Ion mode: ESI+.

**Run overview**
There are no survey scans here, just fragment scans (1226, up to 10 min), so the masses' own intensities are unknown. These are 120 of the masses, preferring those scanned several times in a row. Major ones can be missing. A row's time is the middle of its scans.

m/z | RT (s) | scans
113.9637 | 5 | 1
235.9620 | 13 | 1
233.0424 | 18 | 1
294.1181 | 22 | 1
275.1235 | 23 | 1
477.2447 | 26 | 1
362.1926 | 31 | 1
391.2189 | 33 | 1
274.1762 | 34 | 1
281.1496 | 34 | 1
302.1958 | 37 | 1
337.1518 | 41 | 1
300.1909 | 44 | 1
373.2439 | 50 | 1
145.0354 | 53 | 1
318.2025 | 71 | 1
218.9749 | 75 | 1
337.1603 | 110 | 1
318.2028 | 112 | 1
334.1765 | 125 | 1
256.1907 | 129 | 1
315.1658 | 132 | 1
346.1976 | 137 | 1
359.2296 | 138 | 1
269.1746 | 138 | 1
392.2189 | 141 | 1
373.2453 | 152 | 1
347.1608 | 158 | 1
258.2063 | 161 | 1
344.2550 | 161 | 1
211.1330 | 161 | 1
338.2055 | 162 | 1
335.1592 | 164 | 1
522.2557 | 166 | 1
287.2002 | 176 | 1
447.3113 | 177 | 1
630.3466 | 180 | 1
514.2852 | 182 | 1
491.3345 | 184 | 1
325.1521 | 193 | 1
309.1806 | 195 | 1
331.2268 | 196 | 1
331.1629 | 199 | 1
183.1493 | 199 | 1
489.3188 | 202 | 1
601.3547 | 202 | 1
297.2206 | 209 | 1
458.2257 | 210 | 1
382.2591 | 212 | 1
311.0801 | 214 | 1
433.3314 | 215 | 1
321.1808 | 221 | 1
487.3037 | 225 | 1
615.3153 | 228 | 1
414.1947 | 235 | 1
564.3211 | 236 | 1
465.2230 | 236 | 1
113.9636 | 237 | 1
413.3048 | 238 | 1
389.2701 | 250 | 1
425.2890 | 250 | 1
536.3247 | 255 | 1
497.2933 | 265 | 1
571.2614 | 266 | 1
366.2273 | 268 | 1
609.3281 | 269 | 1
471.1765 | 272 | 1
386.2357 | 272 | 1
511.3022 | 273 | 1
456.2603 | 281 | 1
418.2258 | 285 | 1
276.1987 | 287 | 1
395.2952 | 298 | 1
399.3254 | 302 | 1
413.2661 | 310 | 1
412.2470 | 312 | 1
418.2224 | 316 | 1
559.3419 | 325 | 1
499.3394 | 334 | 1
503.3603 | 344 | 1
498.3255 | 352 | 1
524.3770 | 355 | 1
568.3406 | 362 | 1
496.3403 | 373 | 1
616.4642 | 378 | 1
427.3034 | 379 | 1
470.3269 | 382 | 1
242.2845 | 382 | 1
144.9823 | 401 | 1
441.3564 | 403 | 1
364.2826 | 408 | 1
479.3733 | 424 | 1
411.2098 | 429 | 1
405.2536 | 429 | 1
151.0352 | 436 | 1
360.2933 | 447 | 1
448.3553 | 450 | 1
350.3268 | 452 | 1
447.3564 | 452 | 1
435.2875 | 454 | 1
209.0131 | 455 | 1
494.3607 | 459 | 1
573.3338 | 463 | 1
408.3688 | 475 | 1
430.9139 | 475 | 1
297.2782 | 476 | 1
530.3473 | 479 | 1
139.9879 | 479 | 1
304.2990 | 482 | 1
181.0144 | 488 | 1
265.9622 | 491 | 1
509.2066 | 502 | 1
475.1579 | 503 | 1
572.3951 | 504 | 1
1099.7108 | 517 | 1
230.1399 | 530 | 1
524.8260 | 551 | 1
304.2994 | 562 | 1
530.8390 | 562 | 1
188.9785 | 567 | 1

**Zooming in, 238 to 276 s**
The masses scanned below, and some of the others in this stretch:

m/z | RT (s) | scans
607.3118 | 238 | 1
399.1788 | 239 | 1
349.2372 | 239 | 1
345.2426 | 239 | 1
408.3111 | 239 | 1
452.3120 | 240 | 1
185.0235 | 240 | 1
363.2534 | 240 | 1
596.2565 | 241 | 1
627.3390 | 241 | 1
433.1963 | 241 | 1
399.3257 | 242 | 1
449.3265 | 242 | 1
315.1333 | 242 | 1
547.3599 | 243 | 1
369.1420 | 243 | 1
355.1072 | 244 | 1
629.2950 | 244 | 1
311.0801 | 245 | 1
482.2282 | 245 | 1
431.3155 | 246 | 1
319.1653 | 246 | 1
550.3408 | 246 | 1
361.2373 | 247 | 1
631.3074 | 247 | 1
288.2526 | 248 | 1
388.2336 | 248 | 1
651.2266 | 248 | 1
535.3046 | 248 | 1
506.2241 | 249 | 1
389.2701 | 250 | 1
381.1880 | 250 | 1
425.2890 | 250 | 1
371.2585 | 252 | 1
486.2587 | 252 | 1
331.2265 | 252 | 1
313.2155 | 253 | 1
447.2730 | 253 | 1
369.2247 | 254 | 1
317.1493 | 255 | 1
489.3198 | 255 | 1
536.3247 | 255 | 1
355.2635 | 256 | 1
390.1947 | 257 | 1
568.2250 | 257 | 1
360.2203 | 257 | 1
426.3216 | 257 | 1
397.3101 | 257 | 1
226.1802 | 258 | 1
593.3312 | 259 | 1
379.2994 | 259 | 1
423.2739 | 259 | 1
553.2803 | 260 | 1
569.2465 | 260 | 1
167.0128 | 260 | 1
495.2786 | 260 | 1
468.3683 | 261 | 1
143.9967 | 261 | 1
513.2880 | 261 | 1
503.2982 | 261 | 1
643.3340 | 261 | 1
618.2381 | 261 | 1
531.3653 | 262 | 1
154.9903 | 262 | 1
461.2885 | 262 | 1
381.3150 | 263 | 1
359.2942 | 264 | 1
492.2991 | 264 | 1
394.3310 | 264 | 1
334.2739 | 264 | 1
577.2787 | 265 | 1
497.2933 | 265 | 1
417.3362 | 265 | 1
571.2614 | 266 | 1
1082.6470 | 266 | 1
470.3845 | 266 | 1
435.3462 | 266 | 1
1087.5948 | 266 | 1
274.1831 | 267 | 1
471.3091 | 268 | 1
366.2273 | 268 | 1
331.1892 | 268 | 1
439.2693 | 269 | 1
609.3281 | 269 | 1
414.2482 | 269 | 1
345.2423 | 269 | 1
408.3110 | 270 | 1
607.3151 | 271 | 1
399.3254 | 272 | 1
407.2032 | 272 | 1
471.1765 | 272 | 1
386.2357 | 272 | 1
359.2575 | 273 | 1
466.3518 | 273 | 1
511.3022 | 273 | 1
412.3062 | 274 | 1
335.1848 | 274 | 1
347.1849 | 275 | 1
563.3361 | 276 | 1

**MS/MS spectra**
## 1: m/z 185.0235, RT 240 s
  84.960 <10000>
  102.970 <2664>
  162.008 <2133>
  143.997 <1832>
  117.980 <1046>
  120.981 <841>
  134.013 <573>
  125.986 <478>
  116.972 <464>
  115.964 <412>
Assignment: Probably not a sample metabolite as such: calcium adduct ion, CaC5H9N2O3+. Estimated probability 0.93.

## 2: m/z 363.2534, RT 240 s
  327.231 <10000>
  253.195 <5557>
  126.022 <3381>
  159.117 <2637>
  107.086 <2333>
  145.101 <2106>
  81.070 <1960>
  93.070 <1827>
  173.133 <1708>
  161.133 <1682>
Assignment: Ion formula C22H35O4+; adduct and structure open. Estimated probability 1.00.
Peaks: m/z 81.070 C6H9+; m/z 93.070 C7H9+; m/z 107.086 C8H11+; m/z 145.101 C11H13+; m/z 159.117 C12H15+; m/z 161.133 C12H17+; m/z 173.133 C13H17+; m/z 253.195 C19H25+; m/z 327.231 C22H31O2+ (loss of 2 H2O)

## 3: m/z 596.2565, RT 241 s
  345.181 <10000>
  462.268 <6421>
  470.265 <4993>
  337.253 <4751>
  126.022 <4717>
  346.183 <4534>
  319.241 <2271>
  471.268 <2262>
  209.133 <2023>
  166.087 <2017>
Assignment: [M+H]+ of C26H45NO10S2; a weak lead is 3-Sulfocholyltaurine, CC(CCC(=O)NCCS(=O)(=O)O)C1CCC2C3C(O)CC4CC(OS(=O)(=O)O)CCC4(C)C3CC(O)C12C or something close to it. Estimated probability 0.51.
Peaks: m/z 126.022 C2H8NO3S+; m/z 166.087 C9H12NO2+; m/z 209.133 C16H17+; m/z 319.241 C24H31+; m/z 337.253 C24H33O+; m/z 462.268 C22H40NO9+
Chance of each structure for C26H45NO10S2 [M+H]+: 3-Sulfocholyltaurine, CC(CCC(=O)NCCS(=O)(=O)O)C1CCC2C3C(O)CC4CC(OS(=O)(=O)O)CCC4(C)C3CC(O)C12C: 0.14; CC(CCC(=O)NCCS(=O)(=O)O)C1CCC2C3C(OS(=O)(=O)O)CC4CC(O)CCC4(C)C3CC(O)C12C: 0.06; CC(CCC(=O)NCCS(=O)(=O)O)C1CCC2C3C(OS(=O)(=O)O)C(O)C4CC(O)CCC4(C)C3CCC12C: 0.03; other: 0.77

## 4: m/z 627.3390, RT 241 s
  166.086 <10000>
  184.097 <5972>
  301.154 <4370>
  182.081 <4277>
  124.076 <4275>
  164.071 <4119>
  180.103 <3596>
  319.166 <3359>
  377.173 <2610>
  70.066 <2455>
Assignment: C33H47N4O8+; most likely C33H46N4O8 as [M+H]+. No structure assigned. This scan alone may not settle the call. Estimated probability 0.88.
Peaks: m/z 70.066 C4H8N+; m/z 124.076 C7H10NO+; m/z 164.071 C9H10NO2+; m/z 166.086 C9H12NO2+; m/z 180.103 C10H14NO2+; m/z 182.081 C9H12NO3+; m/z 184.097 C9H14NO3+; m/z 301.154 C17H21N2O3+; m/z 319.166 C17H23N2O4+; m/z 377.173 C19H25N2O6+

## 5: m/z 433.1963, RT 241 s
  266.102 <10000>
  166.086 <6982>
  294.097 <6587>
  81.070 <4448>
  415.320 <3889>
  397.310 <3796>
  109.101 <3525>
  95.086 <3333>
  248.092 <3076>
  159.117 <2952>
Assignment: Ion formula C22H29N2O7+; adduct and structure open. Estimated probability 0.92.
Peaks: m/z 81.070 C6H9+; m/z 95.086 C7H11+; m/z 109.101 C8H13+; m/z 159.117 C12H15+; m/z 166.086 C9H12NO2+; m/z 248.092 C13H14NO4+; m/z 266.102 C13H16NO5+; m/z 294.097 C14H16NO6+

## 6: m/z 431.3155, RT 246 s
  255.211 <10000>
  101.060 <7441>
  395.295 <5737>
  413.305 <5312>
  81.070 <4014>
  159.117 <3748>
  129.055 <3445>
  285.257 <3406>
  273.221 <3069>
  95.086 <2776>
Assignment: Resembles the [M+H-H2O]+ spectrum of Tigogenin (CC1CCC2(OC1)OC1CC3C4CCC5CC(O)CCC5(C)C4CCC3(C)C1C2C, m/z 399.3258); the precursor differs by +O2. Ion formula C27H43O4+. The scaffold is a hypothesis.
Peaks: m/z 81.070 C6H9+; m/z 95.086 C7H11+; m/z 101.060 C5H9O2+; m/z 129.055 C6H9O3+; m/z 159.117 C12H15+; m/z 255.211 C19H27+; m/z 285.257 C21H33+; m/z 413.305 C27H41O3+ (loss of H2O)

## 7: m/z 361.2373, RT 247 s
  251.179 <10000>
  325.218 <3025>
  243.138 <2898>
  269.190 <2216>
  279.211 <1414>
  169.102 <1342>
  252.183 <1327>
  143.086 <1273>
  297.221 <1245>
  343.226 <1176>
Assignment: Ion formula C22H33O4+; adduct and structure open. Estimated probability 1.00.
Peaks: m/z 143.086 C11H11+; m/z 169.102 C13H13+; m/z 243.138 C16H19O2+; m/z 251.179 C19H23+; m/z 269.190 C19H25O+ (loss of C3H8O3); m/z 279.211 C21H27+; m/z 297.221 C21H29O+ (loss of CH2O2 + H2O); m/z 325.218 C22H29O2+ (loss of 2 H2O); m/z 343.226 C22H31O3+ (loss of H2O)

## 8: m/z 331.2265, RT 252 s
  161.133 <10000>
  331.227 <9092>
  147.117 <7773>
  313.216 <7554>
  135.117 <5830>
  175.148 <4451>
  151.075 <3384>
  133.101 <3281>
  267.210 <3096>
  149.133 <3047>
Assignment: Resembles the [M+H-H2O]+ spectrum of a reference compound (CC(CC(=O)O)C1CCC2C3CC(O)C4CC(O)CCC4(C)C3CCC12C, m/z 361.2737); the precursor differs by -C2H6. That gives C21H31O3+. The link is tentative.
Peaks: m/z 133.101 C10H13+; m/z 135.117 C10H15+; m/z 147.117 C11H15+; m/z 149.133 C11H17+; m/z 151.075 C9H11O2+; m/z 161.133 C12H17+; m/z 175.148 C13H19+; m/z 313.216 C21H29O2+ (loss of H2O); m/z 331.227 C21H31O3+ (precursor)

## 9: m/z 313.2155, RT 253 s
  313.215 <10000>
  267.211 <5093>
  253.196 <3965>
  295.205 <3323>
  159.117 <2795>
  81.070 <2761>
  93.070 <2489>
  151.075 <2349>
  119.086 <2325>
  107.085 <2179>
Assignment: Ion formula C21H29O2+; adduct and structure open. Estimated probability 0.99.
Peaks: m/z 81.070 C6H9+; m/z 93.070 C7H9+; m/z 107.085 C8H11+; m/z 119.086 C9H11+; m/z 151.075 C9H11O2+; m/z 159.117 C12H15+; m/z 253.196 C19H25+ (loss of C2H4O2); m/z 267.211 C20H27+ (loss of CH2O2); m/z 295.205 C21H27O+ (loss of H2O); m/z 313.215 C21H29O2+ (precursor)

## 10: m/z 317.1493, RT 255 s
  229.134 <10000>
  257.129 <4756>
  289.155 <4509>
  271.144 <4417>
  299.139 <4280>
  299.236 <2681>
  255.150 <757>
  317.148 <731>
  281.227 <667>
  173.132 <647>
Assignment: C17H21N2O4+; most likely C17H20N2O4 as [M+H]+. No structure assigned. Estimated probability 0.84.
Peaks: m/z 173.132 C13H17+; m/z 229.134 C14H17N2O+ (loss of C3H4O3); m/z 255.150 C16H19N2O+ (loss of CH2O3); m/z 257.129 C15H17N2O2+ (loss of C2H4O2); m/z 271.144 C16H19N2O2+ (loss of CH2O2); m/z 289.155 C16H21N2O3+ (loss of CO); m/z 299.139 C17H19N2O3+ (loss of H2O); m/z 317.148 C17H21N2O4+ (precursor)
Chance of each structure for C17H20N2O4 [M+H]+: CCC1=C(C)C(=O)NC1=Cc1[nH]c(C=O)c(CCC(=O)O)c1C (in silico): 0.11; CCC1=C(C)C(=Cc2[nH]c(C=O)c(CCC(=O)O)c2C)NC1=O (in silico): 0.05; other: 0.84

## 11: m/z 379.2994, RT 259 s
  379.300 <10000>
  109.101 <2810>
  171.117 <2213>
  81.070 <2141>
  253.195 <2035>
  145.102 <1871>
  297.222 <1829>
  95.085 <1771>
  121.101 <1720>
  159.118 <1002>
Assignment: Ion formula C27H39O+; adduct and structure open. Estimated probability 0.99.
Peaks: m/z 81.070 C6H9+; m/z 95.085 C7H11+; m/z 109.101 C8H13+; m/z 121.101 C9H13+; m/z 145.102 C11H13+; m/z 159.118 C12H15+; m/z 171.117 C13H15+; m/z 253.195 C19H25+; m/z 297.222 C21H29O+ (loss of C6H10); m/z 379.300 C27H39O+ (precursor)

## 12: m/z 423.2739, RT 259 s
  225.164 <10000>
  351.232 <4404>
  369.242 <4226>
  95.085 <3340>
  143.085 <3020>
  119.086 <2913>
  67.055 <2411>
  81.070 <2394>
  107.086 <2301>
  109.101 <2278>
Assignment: Precursor loses 3 H2O to 369.242. Fragments with one fitting formula: 143.085 C11H11+, 119.086 C9H11+, 109.101 C8H13+, 107.086 C8H11+, 95.085 C7H11+, 81.070 C6H9+, 67.055 C5H7+.

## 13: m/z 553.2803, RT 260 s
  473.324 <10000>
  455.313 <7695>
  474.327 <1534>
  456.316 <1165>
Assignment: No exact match. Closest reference: a known compound, CC(CCCC(C)(O)COS(=O)(=O)O)C1CCC2C3C(O)CC4CC(O)CCC4(C)C3CC(O)C12C ([M+Na]+ 555.2962), shifted by -2.0157 (-H2). That gives C27H46O8S ([M+Na]+). Probably two fewer hydrogens (one more ring or double bond); the site is not known.
Peaks: m/z 455.313 C27H44NaO4+ (loss of H2O4S); m/z 473.324 C27H46NaO5+ (loss of SO3)

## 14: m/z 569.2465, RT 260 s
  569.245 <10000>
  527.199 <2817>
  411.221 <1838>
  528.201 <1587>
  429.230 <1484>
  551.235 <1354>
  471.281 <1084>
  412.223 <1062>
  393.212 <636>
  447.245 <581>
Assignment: Precursor loses H2O to 551.235, C3H6 to 527.199.

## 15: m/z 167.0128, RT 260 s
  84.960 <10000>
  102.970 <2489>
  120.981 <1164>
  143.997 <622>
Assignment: Probably not a sample metabolite as such: calcium adduct ion, CaC5H7N2O2+. Estimated probability 0.89.

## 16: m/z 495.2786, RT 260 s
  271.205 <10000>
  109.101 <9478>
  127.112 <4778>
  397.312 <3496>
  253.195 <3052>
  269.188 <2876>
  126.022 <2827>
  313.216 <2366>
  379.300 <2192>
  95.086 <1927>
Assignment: Fragments with one fitting formula: 127.112 C8H15O+, 109.101 C8H13+, 95.086 C7H11+.

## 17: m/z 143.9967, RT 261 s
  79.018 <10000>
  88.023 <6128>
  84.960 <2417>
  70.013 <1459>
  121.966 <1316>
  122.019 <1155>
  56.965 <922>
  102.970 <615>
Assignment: Likely inorganic or metal-containing ion. This scan alone may not settle the call. Estimated probability 0.78.

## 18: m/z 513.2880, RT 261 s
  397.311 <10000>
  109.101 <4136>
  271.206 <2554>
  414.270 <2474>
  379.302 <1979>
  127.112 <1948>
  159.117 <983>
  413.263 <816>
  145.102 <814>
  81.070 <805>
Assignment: Ion formula probably C27H45O7S+.

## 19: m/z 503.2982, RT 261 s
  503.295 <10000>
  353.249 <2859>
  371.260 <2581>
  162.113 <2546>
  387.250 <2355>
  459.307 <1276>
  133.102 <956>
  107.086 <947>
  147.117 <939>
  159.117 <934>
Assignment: Precursor loses CO2 to 459.307. Fragments with one fitting formula: 159.117 C12H15+, 147.117 C11H15+, 133.102 C10H13+, 107.086 C8H11+.

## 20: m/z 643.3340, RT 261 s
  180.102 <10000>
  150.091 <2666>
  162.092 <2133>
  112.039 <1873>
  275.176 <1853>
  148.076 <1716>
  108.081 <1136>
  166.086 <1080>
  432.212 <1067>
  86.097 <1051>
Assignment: Ion formula probably C33H47N4O9+. Another ion of the same compound would help confirm this. Estimated probability 0.78.
Peaks: m/z 86.097 C5H12N+; m/z 108.081 C7H10N+; m/z 112.039 C5H6NO2+; m/z 148.076 C9H10NO+; m/z 150.091 C9H12NO+; m/z 162.092 C10H12NO+; m/z 166.086 C9H12NO2+; m/z 180.102 C10H14NO2+; m/z 275.176 C16H23N2O2+; m/z 432.212 C22H30N3O6+

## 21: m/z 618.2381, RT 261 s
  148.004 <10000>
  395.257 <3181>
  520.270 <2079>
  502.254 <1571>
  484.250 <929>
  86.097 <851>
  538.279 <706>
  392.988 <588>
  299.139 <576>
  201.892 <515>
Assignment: [M+Na]+ of C26H45NO10S2; a weak lead is 3-Sulfocholyltaurine, CC(CCC(=O)NCCS(=O)(=O)O)C1CCC2C3C(O)CC4CC(OS(=O)(=O)O)CCC4(C)C3CC(O)C12C or something close to it. Estimated probability 0.51.
Peaks: m/z 86.097 C5H12N+; m/z 520.270 C26H43NNaO6S+ (loss of H2O4S); m/z 538.279 C26H45NNaO7S+ (loss of SO3)
Chance of each structure for C26H45NO10S2 [M+Na]+: 3-Sulfocholyltaurine, CC(CCC(=O)NCCS(=O)(=O)O)C1CCC2C3C(O)CC4CC(OS(=O)(=O)O)CCC4(C)C3CC(O)C12C: 0.14; CC(CCC(=O)NCCS(=O)(=O)O)C1CCC2C3C(OS(=O)(=O)O)CC4CC(O)CCC4(C)C3CC(O)C12C: 0.09; CC(CCC(=O)NCCS(=O)(=O)O)C1CCC2C3C(OS(=O)(=O)O)C(O)C4CC(O)CCC4(C)C3CCC12C: 0.07; other: 0.70

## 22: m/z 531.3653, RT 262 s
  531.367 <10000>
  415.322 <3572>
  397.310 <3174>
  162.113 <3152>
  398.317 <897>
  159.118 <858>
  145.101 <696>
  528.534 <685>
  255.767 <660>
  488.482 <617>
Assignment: Ion formula probably C30H52NaO6+. Estimated probability 0.65.
Peaks: m/z 145.101 C11H13+; m/z 159.118 C12H15+; m/z 415.322 C27H43O3+; m/z 531.367 C30H52NaO6+ (precursor)

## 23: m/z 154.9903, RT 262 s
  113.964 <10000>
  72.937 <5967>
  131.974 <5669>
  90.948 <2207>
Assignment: Likely inorganic or metal-containing ion. Estimated probability 0.80.

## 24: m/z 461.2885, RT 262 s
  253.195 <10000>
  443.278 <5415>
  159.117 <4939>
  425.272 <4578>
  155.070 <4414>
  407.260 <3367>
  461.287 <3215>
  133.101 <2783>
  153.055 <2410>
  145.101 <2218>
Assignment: Ion formula C27H41O6+; adduct and structure open. Estimated probability 0.99.
Peaks: m/z 133.101 C10H13+; m/z 145.101 C11H13+; m/z 153.055 C8H9O3+; m/z 155.070 C8H11O3+; m/z 159.117 C12H15+; m/z 253.195 C19H25+; m/z 407.260 C27H35O3+ (loss of 3 H2O); m/z 443.278 C27H39O5+ (loss of H2O); m/z 461.287 C27H41O6+ (precursor)

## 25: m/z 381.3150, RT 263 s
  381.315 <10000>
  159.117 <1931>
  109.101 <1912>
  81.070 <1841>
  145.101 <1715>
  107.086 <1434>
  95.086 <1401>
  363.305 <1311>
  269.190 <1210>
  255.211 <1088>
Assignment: Ion formula C27H41O+; adduct and structure open. Possibly formed in the source. Estimated probability 1.00.
Peaks: m/z 81.070 C6H9+; m/z 95.086 C7H11+; m/z 107.086 C8H11+; m/z 109.101 C8H13+; m/z 145.101 C11H13+; m/z 159.117 C12H15+; m/z 255.211 C19H27+; m/z 269.190 C19H25O+; m/z 363.305 C27H39+ (loss of H2O); m/z 381.315 C27H41O+ (precursor)

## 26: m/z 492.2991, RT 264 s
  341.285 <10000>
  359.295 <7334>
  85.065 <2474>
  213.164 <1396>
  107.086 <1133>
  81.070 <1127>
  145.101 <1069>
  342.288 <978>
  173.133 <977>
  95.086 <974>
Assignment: C24H46NO7S+; most likely C24H42O7S as [M+NH4]+. No structure assigned.

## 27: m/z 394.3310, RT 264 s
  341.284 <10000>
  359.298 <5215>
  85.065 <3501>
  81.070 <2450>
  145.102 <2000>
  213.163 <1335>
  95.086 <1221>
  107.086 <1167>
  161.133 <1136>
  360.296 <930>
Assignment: C24H44NO3+; most likely C24H40O3 as [M+NH4]+. No structure assigned. Estimated probability 0.70.
Peaks: m/z 81.070 C6H9+; m/z 85.065 C5H9O+; m/z 95.086 C7H11+; m/z 107.086 C8H11+; m/z 145.102 C11H13+; m/z 161.133 C12H17+; m/z 213.163 C16H21+; m/z 341.284 C24H37O+ (loss of 2 H2O + NH3)
Chance of each structure for C24H40O3 [M+NH4]+: CC(CCCO)C1CCC2=C3CCC4CC(O)CCC4(C)C3CC(O)C21C: 0.18; other: 0.82

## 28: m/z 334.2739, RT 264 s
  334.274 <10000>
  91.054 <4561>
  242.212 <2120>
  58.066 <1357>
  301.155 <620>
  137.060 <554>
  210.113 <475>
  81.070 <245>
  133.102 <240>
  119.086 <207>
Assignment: C21H36NO2+; most likely C21H36NO2 as [M]+. No structure assigned. Estimated probability 0.91. Likely class: Benzene and substituted derivatives.
Peaks: m/z 58.066 C3H8N+; m/z 81.070 C6H9+; m/z 91.054 C7H7+; m/z 119.086 C9H11+; m/z 133.102 C10H13+; m/z 137.060 C8H9O2+; m/z 242.212 C14H28NO2+ (loss of C7H8); m/z 334.274 C21H36NO2+ (precursor)
Chance of each structure for C21H36NO2 [M]+: C[N+](C)(CCCCCCCCCCCC(=O)O)Cc1ccccc1 (in silico): 0.22; other: 0.78

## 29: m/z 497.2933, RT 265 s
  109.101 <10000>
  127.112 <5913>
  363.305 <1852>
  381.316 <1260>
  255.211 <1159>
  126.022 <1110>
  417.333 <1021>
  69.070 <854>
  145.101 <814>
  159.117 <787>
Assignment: Ion formula probably C27H45O6S+. Estimated probability 0.81. Likely class: Steroids and steroid derivatives.
Peaks: m/z 69.070 C5H9+; m/z 109.101 C8H13+; m/z 127.112 C8H15O+; m/z 145.101 C11H13+; m/z 159.117 C12H15+; m/z 255.211 C19H27+

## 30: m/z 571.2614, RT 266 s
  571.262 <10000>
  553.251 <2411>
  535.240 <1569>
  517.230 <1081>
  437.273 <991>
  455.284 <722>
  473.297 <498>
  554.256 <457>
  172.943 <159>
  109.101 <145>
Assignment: Precursor loses H2O to 553.251, 2 H2O to 535.240, 3 H2O to 517.230. Fragments with one fitting formula: 109.101 C8H13+.

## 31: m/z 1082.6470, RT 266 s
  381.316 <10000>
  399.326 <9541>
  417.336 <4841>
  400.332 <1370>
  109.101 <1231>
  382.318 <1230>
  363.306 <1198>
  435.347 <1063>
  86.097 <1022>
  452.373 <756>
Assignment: [2M+NH4]+ of C27H48O8S; a weak lead is 5b-Cyprinol sulfate, CC(CCCC(CO)COS(=O)(=O)O)C1CCC2C3C(O)CC4CC(O)CCC4(C)C3CC(O)C12C or something close to it. Another ion of the same compound would help confirm this. Estimated probability 0.66.
Peaks: m/z 86.097 C5H12N+; m/z 109.101 C8H13+; m/z 363.306 C27H39+; m/z 381.316 C27H41O+; m/z 399.326 C27H43O2+; m/z 417.336 C27H45O3+; m/z 435.347 C27H47O4+; m/z 452.373 C27H50NO4+

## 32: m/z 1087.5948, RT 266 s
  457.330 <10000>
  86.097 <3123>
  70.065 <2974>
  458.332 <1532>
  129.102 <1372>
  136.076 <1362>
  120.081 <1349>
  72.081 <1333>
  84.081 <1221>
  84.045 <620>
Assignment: Fragments with one fitting formula: 120.081 C8H10N+, 86.097 C5H12N+, 84.081 C5H10N+, 84.045 C4H6NO+, 72.081 C4H10N+, 70.065 C4H8N+. Possible markers: 86.097 (leucine or isoleucine immonium), 70.065 (proline immonium).

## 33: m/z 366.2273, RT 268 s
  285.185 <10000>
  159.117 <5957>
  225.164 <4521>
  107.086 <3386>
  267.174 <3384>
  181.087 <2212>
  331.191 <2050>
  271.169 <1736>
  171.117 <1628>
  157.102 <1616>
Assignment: C20H32NO5+; most likely C20H28O5 as [M+NH4]+. No structure assigned. Estimated probability 0.96.
Peaks: m/z 107.086 C8H11+; m/z 157.102 C12H13+; m/z 159.117 C12H15+; m/z 171.117 C13H15+; m/z 181.087 C10H13O3+; m/z 225.164 C17H21+; m/z 267.174 C19H23O+; m/z 271.169 C18H23O2+; m/z 285.185 C19H25O2+; m/z 331.191 C20H27O4+ (loss of H2O + NH3)

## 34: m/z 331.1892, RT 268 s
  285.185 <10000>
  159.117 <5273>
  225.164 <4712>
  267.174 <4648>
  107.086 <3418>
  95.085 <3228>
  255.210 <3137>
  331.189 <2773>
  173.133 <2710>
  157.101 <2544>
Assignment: Comes out with scan 33, and together they fit one molecule, C20H28O5, as [M+NH4]+ there and [M+H-H2O]+ here. So this ion is probably C20H27O4+.
Peaks: m/z 95.085 C7H11+; m/z 107.086 C8H11+; m/z 157.101 C12H13+; m/z 159.117 C12H15+; m/z 173.133 C13H17+; m/z 225.164 C17H21+; m/z 267.174 C19H23O+ (loss of CH2O2 + H2O); m/z 285.185 C19H25O2+ (loss of CH2O2); m/z 331.189 C20H27O4+ (precursor)

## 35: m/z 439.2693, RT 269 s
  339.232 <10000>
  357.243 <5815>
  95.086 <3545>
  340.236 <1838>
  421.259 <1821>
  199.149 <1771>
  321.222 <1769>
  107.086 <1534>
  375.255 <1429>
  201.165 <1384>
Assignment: Ion formula C24H39O7+; adduct and structure open. Estimated probability 0.93.
Peaks: m/z 95.086 C7H11+; m/z 107.086 C8H11+; m/z 199.149 C15H19+; m/z 201.165 C15H21+; m/z 321.222 C23H29O+; m/z 339.232 C23H31O2+; m/z 357.243 C23H33O3+; m/z 375.255 C23H35O4+ (loss of CH2O2 + H2O); m/z 421.259 C24H37O6+ (loss of H2O)

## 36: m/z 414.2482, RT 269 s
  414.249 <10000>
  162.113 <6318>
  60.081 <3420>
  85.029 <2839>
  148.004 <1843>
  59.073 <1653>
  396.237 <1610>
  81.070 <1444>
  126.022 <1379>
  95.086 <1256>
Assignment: C21H36NO7+; most likely C21H35NO7 as [M+H]+. No structure assigned. Estimated probability 0.91.
Peaks: m/z 60.081 C3H10N+; m/z 81.070 C6H9+; m/z 85.029 C4H5O2+; m/z 95.086 C7H11+; m/z 162.113 C7H16NO3+; m/z 396.237 C21H34NO6+ (loss of H2O); m/z 414.249 C21H36NO7+ (precursor)

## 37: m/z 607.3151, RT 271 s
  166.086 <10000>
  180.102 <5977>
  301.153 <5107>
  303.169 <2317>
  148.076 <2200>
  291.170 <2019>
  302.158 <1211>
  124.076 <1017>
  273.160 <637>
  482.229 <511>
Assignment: C33H43N4O7+; most likely C33H42N4O7 as [M+H]+. No structure assigned. Estimated probability 0.95. Likely class: Tetrapyrroles and derivatives.
Peaks: m/z 124.076 C7H10NO+; m/z 148.076 C9H10NO+; m/z 166.086 C9H12NO2+; m/z 180.102 C10H14NO2+; m/z 273.160 C16H21N2O2+; m/z 291.170 C16H23N2O3+; m/z 301.153 C14H23NO6+•; m/z 482.229 C26H32N3O6+

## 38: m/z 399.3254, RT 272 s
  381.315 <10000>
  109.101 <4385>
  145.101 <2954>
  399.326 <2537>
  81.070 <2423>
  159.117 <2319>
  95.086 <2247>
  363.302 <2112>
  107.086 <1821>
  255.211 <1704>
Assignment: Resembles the [M+H]+ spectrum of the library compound (CC(C)CCCC(C)C1CCC2C3CC4OC45CC(O)CCC5(C)C3CCC12C, m/z 403.3571); the precursor differs by -H4. Likely C27H42O2, observed as [M+H]+. Most simply four fewer hydrogens (two more double bonds or rings), position undetermined. The scaffold is a hypothesis.
Peaks: m/z 81.070 C6H9+; m/z 95.086 C7H11+; m/z 107.086 C8H11+; m/z 109.101 C8H13+; m/z 145.101 C11H13+; m/z 159.117 C12H15+; m/z 255.211 C19H27+; m/z 381.315 C27H41O+ (loss of H2O); m/z 399.326 C27H43O2+ (precursor)

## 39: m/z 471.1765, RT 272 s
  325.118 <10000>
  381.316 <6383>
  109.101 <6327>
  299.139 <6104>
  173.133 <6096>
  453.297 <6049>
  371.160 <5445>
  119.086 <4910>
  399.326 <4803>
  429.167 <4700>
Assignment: Precursor loses C2H2O to 429.167, C6H10O4 to 325.118. Fragments with one fitting formula: 173.133 C13H17+, 119.086 C9H11+, 109.101 C8H13+.

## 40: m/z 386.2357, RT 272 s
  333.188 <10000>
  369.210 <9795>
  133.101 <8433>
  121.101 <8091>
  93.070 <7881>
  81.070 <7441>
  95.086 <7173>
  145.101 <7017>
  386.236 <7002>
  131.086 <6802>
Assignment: Ion formula C20H36NO4S+; adduct and structure open. Estimated probability 0.92.
Peaks: m/z 81.070 C6H9+; m/z 93.070 C7H9+; m/z 95.086 C7H11+; m/z 121.101 C9H13+; m/z 131.086 C10H11+; m/z 133.101 C10H13+; m/z 145.101 C11H13+; m/z 333.188 C20H29O2S+ (loss of 2 H2O + NH3); m/z 369.210 C20H33O4S+ (loss of NH3); m/z 386.236 C20H36NO4S+ (precursor)

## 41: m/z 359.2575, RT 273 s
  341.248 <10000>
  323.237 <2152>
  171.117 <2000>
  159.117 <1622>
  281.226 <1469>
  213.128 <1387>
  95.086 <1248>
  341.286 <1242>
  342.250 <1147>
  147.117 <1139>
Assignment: Ion formula C23H35O3+; adduct and structure open. Estimated probability 1.00. Likely class: Steroids and steroid derivatives.
Peaks: m/z 95.086 C7H11+; m/z 147.117 C11H15+; m/z 159.117 C12H15+; m/z 171.117 C13H15+; m/z 213.128 C15H17O+; m/z 281.226 C21H29+ (loss of C2H6O3); m/z 323.237 C23H31O+ (loss of 2 H2O); m/z 341.248 C23H33O2+ (loss of H2O)

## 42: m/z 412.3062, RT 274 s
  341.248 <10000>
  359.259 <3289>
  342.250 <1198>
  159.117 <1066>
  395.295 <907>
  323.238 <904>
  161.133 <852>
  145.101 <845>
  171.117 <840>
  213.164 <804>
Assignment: [M+NH4]+ of C23H38O5; best candidate, uncertain: Norcholic acid, CC(CC(=O)O)C1CCC2C3C(O)CC4CC(O)CCC4(C)C3CC(O)C12C. Estimated probability 0.52. Likely class: Steroids and steroid derivatives.
Peaks: m/z 145.101 C11H13+; m/z 159.117 C12H15+; m/z 161.133 C12H17+; m/z 171.117 C13H15+; m/z 213.164 C16H21+; m/z 323.238 C23H31O+; m/z 341.248 C23H33O2+; m/z 359.259 C23H35O3+ (loss of 2 H2O + NH3)
Chance of each structure for C23H38O5 [M+NH4]+: Norcholic acid, CC(CC(=O)O)C1CCC2C3C(O)CC4CC(O)CCC4(C)C3CC(O)C12C: 0.52; CC(CCC(=O)O)C1CCC2C1C(O)CC1C2C(O)CC2CC(O)CCC21C: 0.08; CC(CCC(=O)O)C1CCC2C3C(O)CC4CC(O)CCC4C3CC(O)C12C: 0.05; Noravicholic acid, CC(CC(=O)O)C1C(O)CC2C3C(O)CC4CC(O)CCC4(C)C3CCC21C: 0.04; CC(CCC(=O)O)C1C(O)CC2C1CCC1C2C(O)CC2CC(O)CCC21C: 0.04; other: 0.27

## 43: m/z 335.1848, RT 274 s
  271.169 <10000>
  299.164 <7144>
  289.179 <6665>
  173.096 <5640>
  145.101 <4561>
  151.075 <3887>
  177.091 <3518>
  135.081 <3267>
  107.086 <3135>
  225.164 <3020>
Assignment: Ion formula probably C19H27O5+. Estimated probability 0.78.
Peaks: m/z 107.086 C8H11+; m/z 135.081 C9H11O+; m/z 145.101 C11H13+; m/z 151.075 C9H11O2+; m/z 173.096 C12H13O+; m/z 177.091 C11H13O2+; m/z 225.164 C17H21+; m/z 271.169 C18H23O2+ (loss of CH2O2 + H2O); m/z 289.179 C18H25O3+ (loss of CH2O2); m/z 299.164 C19H23O3+ (loss of 2 H2O)

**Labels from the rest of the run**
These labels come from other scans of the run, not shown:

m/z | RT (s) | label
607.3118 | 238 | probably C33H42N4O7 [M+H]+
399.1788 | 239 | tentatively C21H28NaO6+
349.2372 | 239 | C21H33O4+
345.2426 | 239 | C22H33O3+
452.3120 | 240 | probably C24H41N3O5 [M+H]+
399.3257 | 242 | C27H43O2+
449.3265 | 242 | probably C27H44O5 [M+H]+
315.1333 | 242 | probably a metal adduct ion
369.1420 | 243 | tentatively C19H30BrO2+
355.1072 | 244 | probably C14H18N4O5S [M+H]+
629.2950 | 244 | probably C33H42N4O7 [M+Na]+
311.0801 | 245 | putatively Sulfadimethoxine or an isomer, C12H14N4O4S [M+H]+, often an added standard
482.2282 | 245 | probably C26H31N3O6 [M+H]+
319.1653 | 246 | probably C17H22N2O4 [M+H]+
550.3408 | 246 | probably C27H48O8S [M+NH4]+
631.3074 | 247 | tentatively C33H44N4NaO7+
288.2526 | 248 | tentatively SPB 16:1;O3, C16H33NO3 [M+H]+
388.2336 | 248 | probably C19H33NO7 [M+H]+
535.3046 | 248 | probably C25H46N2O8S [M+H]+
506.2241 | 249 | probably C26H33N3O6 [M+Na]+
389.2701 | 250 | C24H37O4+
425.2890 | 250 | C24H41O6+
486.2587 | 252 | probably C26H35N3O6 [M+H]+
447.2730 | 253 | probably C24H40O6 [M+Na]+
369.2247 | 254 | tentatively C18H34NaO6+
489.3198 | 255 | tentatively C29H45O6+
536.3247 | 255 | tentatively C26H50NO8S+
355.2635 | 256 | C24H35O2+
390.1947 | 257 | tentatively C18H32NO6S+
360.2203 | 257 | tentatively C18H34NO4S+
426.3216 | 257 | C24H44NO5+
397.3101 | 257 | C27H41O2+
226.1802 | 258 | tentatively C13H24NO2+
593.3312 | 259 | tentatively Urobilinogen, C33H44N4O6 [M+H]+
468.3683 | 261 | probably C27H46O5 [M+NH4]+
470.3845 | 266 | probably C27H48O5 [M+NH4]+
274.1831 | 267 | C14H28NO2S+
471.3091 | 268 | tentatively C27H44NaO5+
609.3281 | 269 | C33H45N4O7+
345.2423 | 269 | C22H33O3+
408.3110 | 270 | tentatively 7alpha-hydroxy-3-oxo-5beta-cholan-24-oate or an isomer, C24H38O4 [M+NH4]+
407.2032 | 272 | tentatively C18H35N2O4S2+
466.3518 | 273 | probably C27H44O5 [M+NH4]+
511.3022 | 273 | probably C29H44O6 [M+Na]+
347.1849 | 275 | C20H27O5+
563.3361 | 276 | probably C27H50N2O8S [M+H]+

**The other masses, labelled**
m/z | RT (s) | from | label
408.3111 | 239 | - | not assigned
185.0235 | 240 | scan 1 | probably a calcium adduct ion
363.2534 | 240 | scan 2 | C22H35O4+
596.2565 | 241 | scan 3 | tentatively 3-Sulfocholyltaurine or an isomer, C26H45NO10S2 [M+H]+
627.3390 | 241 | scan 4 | probably C33H46N4O8 [M+H]+
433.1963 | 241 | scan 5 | C22H29N2O7+
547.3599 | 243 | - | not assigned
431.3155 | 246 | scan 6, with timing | probably [M+H-H2O]+ of the molecule that gives 449.3265 (C27H44O5)
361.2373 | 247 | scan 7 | C22H33O4+
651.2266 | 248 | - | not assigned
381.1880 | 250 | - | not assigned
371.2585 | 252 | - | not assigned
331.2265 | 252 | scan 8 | C21H31O3+
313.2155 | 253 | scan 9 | C21H29O2+
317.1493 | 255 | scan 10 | probably C17H20N2O4 [M+H]+
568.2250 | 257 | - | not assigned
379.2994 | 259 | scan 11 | C27H39O+
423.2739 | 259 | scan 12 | not assigned
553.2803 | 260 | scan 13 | probably C27H46O8S [M+Na]+
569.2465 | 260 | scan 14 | not assigned
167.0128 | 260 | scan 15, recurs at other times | probably a calcium adduct ion (perhaps background, or a peak's tail)
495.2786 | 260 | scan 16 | not assigned
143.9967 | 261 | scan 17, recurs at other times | probably an inorganic or metal-containing ion (perhaps background, or a peak's tail)
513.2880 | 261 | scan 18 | tentatively C27H45O7S+
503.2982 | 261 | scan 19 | not assigned
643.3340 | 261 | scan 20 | tentatively C33H47N4O9+
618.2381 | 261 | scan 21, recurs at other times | tentatively 3-Sulfocholyltaurine or an isomer, C26H45NO10S2 [M+Na]+ (perhaps background, or a peak's tail)
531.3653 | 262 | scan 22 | tentatively C30H52NaO6+
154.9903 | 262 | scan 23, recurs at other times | probably an inorganic or metal-containing ion (perhaps background, or a peak's tail)
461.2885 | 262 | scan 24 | C27H41O6+
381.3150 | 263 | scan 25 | C27H41O+
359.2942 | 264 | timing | probably [M+H-H2O]+ of the molecule that gives 394.3310 (C24H40O3)
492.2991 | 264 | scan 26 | probably C24H42O7S [M+NH4]+
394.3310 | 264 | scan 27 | probably C24H40O3 [M+NH4]+
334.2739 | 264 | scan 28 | probably C21H36NO2 [M]+
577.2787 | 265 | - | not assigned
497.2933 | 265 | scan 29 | tentatively C27H45O6S+
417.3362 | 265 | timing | probably [M+H-2H2O]+ of the molecule that gives 470.3845 (C27H48O5)
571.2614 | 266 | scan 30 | not assigned
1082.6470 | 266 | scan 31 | tentatively 5b-Cyprinol sulfate or an isomer, C27H48O8S [2M+NH4]+
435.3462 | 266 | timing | probably [M+H-H2O]+ of the molecule that gives 470.3845 (C27H48O5)
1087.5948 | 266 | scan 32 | not assigned
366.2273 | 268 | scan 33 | probably C20H28O5 [M+NH4]+
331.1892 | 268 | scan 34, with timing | probably [M+H-H2O]+ of the molecule that gives 366.2273 (C20H28O5)
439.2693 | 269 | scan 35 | C24H39O7+
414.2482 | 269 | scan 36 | probably C21H35NO7 [M+H]+
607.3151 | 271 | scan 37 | probably C33H42N4O7 [M+H]+
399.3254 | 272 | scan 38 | probably C27H42O2 [M+H]+
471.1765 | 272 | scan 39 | not assigned
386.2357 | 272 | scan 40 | C20H36NO4S+
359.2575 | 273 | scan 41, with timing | probably [M+H-2H2O]+ of the molecule that gives 412.3062 (tentatively Norcholic acid)
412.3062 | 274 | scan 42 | tentatively Norcholic acid, C23H38O5 [M+NH4]+
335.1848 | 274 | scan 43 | tentatively C19H27O5+

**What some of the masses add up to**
- At 242 s, 2 masses probably come from one molecule, C27H44O5: 449.3265 [M+H]+ and 431.3155 [M+H-H2O]+.
- At 264 s, 2 masses probably come from one molecule, C24H40O3: 394.3310 [M+NH4]+ and 359.2942 [M+H-H2O]+.
- At 266 s, 3 masses probably come from one molecule, C27H48O5: 470.3845 [M+NH4]+, 435.3462 [M+H-H2O]+ and 417.3362 [M+H-2H2O]+.
- At 268 s, 2 masses probably come from one molecule, C20H28O5: 366.2273 [M+NH4]+ and 331.1892 [M+H-H2O]+.
- At 274 s, 2 masses probably come from one molecule, tentatively Norcholic acid (C23H38O5): 412.3062 [M+NH4]+ and 359.2575 [M+H-2H2O]+.